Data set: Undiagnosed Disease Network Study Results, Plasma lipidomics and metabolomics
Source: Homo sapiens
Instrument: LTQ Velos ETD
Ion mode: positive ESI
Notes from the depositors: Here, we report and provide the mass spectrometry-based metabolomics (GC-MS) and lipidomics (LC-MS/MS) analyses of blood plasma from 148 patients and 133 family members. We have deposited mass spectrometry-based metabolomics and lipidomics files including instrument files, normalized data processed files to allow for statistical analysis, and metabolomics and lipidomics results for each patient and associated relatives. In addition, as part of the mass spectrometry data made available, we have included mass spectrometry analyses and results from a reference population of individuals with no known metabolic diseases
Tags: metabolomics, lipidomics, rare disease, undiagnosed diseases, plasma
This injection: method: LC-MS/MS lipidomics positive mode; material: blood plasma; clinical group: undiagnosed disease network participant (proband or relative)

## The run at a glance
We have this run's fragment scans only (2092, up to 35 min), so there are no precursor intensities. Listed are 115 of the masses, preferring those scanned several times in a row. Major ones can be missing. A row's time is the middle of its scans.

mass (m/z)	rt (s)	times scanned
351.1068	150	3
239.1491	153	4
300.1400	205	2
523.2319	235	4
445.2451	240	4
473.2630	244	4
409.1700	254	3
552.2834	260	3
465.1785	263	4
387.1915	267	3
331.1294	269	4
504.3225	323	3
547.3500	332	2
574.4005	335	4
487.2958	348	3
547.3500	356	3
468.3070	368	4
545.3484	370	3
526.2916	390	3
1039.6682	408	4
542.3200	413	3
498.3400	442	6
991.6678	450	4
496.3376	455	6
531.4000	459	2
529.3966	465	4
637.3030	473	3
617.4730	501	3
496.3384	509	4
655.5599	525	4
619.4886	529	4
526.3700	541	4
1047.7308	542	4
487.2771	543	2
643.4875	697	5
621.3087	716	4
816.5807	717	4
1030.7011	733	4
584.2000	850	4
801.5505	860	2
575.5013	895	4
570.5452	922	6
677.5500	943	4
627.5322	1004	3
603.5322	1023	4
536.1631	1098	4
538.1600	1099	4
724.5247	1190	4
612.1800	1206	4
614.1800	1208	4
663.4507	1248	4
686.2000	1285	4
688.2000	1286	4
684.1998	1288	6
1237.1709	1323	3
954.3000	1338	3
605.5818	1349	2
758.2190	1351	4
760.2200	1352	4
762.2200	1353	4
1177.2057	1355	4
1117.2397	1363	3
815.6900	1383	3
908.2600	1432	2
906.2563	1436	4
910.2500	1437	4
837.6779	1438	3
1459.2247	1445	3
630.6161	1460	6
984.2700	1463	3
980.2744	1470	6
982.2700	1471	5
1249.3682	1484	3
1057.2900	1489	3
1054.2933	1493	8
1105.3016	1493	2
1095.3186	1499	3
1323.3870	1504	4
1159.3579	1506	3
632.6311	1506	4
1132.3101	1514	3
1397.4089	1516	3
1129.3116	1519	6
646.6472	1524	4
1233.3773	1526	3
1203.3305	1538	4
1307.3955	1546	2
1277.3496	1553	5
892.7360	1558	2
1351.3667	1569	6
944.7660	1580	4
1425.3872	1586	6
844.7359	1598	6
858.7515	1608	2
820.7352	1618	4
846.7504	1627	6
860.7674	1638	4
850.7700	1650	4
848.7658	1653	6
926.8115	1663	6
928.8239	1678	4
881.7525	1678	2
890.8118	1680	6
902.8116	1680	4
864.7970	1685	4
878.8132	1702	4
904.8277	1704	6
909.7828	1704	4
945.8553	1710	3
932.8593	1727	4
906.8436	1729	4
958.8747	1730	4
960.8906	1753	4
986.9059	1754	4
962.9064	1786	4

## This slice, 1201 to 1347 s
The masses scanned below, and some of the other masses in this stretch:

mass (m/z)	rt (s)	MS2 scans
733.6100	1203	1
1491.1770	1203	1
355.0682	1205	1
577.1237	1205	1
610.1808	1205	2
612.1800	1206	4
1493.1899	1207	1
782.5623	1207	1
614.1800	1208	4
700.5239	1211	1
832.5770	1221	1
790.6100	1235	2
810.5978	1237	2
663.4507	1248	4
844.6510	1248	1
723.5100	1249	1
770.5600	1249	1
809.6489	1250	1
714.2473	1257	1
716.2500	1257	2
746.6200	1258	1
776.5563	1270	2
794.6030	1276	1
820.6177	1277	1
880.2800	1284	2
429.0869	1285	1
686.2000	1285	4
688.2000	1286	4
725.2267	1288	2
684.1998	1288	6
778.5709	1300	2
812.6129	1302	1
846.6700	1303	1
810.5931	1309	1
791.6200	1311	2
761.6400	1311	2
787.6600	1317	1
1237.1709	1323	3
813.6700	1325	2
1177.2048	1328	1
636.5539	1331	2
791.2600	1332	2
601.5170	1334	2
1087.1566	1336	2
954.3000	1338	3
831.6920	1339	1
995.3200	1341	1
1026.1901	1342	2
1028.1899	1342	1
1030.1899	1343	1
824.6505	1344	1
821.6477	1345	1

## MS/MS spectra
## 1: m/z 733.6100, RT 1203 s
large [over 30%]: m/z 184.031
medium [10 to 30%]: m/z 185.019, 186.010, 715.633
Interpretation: Best ion formula, uncertain: C41H84N2O6P+. What was isolated is the M+2 isotope of that ion. Estimated probability 0.52.

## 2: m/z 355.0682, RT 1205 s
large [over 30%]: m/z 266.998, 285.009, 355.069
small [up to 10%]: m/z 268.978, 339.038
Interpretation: Reads as siloxane background ion. Estimated probability 0.95.

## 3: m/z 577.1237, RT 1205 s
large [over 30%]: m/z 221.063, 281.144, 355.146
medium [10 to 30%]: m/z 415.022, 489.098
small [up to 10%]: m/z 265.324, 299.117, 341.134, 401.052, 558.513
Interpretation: Reads as siloxane background ion. A better scan would help confirm this. Estimated probability 0.92.

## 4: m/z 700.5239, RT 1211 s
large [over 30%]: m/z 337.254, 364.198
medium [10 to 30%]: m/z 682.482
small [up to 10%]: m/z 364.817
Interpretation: Best ion formula, uncertain: C39H75NO7P+. Estimated probability 0.54.

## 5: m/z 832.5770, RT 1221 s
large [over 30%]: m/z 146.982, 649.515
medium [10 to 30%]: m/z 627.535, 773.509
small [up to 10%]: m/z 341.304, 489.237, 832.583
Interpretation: Fragments: 773.509 C43H75NaO8P+, 489.237 C25H39NaO6P+, 341.304 C21H41O3+, 146.982 C2H5NaO4P+. Tentatively the lipid PC 38:4 (C46H84NO8P, [M+Na]+). Estimated probability 0.50.

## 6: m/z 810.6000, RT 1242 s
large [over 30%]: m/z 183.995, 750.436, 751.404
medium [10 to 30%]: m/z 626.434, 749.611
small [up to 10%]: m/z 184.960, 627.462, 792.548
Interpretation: Best ion formula, uncertain: C46H85NO8P+. A better scan would help confirm this. Some main peaks are unassigned, so the spectrum may be mixed.

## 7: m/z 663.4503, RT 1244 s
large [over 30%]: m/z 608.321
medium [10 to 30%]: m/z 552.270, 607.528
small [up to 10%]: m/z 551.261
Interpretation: The ion is C42H64O4P+. A better scan would help confirm this. Some main peaks are unassigned, so the spectrum may be mixed.

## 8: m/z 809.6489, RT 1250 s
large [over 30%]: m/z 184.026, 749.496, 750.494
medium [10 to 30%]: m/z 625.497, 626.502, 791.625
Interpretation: Best ion formula, uncertain: C47H90N2O6P+. A better scan would help confirm this.

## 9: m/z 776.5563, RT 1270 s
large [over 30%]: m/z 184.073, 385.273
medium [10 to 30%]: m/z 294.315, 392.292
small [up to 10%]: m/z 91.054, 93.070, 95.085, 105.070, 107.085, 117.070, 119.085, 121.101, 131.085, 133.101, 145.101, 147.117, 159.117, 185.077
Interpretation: The ion is C45H79NO7P+. Estimated probability 1.00.

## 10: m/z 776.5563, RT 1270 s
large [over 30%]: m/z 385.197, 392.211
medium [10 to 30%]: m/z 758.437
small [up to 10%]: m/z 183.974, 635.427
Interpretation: The ion is C45H79NO7P+. Estimated probability 0.96. Class: Glycerophospholipids. A better scan would help confirm this.

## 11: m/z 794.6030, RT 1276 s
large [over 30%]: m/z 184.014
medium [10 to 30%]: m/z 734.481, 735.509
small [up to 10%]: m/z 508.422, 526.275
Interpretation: Best ion formula, uncertain: C46H85NO7P+. A better scan would help confirm this.

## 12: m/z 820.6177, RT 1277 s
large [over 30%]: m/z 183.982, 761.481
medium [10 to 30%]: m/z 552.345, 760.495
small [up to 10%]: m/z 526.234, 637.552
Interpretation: Best ion formula, uncertain: C48H87NO7P+. Some main peaks are unassigned, so the spectrum may be mixed.

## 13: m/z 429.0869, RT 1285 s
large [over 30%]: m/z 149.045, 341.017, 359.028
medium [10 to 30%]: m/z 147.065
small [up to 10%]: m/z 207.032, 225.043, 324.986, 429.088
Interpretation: Reads as siloxane background ion. Estimated probability 0.95.

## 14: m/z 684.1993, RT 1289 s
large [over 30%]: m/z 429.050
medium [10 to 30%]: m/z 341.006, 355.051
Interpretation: Reads as siloxane background ion. A better scan would help confirm this. Estimated probability 0.93.

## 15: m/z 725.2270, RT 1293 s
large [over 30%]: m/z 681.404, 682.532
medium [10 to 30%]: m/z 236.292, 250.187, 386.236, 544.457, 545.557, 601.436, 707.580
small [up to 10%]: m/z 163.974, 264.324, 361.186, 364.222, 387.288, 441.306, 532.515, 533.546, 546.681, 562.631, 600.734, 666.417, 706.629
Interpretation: Best ion formula, uncertain: C33H41O18+. A better scan would help confirm this. Some main peaks are unassigned, so the spectrum may be mixed.

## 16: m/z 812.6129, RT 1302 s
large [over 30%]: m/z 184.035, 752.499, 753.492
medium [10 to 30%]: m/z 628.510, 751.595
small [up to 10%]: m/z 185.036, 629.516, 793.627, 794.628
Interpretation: The ion is C46H87NO8P+. Some main peaks are unassigned, so the spectrum may be mixed.

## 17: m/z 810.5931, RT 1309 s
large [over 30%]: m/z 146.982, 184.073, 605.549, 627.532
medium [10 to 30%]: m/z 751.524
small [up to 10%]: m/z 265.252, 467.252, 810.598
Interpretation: Best ion formula, uncertain: C44H86NNaO8P+. A better scan would help confirm this. Estimated probability 0.89.

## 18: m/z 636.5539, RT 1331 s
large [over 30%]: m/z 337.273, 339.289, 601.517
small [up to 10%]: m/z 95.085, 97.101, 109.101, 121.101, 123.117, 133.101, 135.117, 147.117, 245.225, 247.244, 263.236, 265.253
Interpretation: Peaks explained: 601.517 C39H69O4+, 339.289 C21H39O3+, 337.273 C21H37O3+, 265.253 C18H33O+, 135.117 C10H15+, 95.085 C7H11+. Level 3: DG 18:1_18:2 | C39H70O5 | [M+NH4]+. Chain lengths come from the fragments; sn-positions and double-bond positions are open.

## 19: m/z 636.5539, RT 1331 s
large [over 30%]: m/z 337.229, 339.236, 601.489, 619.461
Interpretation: The ion is C39H74NO5+. A better scan would help confirm this. Some main peaks are unassigned, so the spectrum may be mixed.

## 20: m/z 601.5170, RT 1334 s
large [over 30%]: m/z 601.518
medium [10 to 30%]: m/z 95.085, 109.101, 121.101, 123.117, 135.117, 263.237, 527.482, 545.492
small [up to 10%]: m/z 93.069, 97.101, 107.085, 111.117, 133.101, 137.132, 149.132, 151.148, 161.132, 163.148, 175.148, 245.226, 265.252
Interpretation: Comes out with scan 18, and the two masses fit one molecule, C39H70O5, as [M+NH4]+ there and [M+H-H2O]+ here. That would make the ion C39H69O4+.

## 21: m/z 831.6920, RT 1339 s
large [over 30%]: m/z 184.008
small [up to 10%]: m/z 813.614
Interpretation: Ion C47H96N2O7P+, likely [M+H]+ of C47H95N2O7P; structure open. A better scan would help confirm this. Estimated probability 0.79.

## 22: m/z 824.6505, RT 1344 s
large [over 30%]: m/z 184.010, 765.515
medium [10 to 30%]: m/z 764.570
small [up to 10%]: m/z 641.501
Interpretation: The ion is C48H91NO7P+. A better scan would help confirm this. Some main peaks are unassigned, so the spectrum may be mixed.

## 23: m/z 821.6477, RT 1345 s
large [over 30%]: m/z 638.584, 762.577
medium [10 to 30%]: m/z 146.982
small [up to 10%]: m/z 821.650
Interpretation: Fragments: 762.577 C43H82NNaO6P+, 146.982 C2H5NaO4P+. Ion C46H91N2NaO6P+, likely [M+Na]+ of C46H91N2O6P; structure open. Estimated probability 0.99. Class: Sphingolipids.

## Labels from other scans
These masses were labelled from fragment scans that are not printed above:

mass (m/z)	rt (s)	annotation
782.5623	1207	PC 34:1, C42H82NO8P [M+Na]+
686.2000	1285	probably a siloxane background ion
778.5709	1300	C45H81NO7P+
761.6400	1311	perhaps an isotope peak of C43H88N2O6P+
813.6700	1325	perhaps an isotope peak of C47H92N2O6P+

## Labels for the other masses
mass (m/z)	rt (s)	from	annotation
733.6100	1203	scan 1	perhaps an isotope peak of C41H84N2O6P+
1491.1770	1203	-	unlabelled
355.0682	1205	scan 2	probably a siloxane background ion
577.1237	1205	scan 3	probably a siloxane background ion
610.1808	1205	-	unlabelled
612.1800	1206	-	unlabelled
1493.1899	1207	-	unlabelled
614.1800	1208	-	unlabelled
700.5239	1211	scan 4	tentatively C39H75NO7P+
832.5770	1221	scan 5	tentatively PC 38:4, C46H84NO8P [M+Na]+
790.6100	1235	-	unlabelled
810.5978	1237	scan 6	tentatively C46H85NO8P+ (the spectrum may be mixed)
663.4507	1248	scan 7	probably C42H64O4P+ (the spectrum may be mixed)
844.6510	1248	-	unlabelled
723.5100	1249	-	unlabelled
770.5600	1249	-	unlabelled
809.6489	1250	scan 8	tentatively C47H90N2O6P+
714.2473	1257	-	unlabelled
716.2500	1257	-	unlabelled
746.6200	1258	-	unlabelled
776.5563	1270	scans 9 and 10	C45H79NO7P+
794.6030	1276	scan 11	tentatively C46H85NO7P+
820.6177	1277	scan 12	tentatively C48H87NO7P+ (the spectrum may be mixed)
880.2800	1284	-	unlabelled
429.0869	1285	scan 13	probably a siloxane background ion
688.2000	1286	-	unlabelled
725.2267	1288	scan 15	tentatively C33H41O18+ (the spectrum may be mixed)
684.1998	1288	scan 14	probably a siloxane background ion
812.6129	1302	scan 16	probably C46H87NO8P+ (the spectrum may be mixed)
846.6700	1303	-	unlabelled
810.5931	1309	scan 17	tentatively C44H86NNaO8P+
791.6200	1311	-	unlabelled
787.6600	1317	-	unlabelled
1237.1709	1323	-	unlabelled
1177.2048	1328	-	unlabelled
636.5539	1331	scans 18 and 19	DG 18:1_18:2, C39H70O5 [M+NH4]+
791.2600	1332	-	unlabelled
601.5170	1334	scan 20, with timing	probably [M+H-H2O]+ of the molecule that gives 636.5539 (DG 18:1_18:2)
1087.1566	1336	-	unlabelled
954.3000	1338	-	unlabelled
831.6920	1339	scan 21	probably C47H95N2O7P [M+H]+
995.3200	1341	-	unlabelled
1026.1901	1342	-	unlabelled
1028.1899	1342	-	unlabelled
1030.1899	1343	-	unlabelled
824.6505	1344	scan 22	probably C48H91NO7P+ (the spectrum may be mixed)
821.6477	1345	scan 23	probably C46H91N2O6P [M+Na]+

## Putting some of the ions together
- At 1331 s, 2 masses probably come from one molecule, DG 18:1_18:2 (C39H70O5): 636.5539 [M+NH4]+ and 601.5170 [M+H-H2O]+.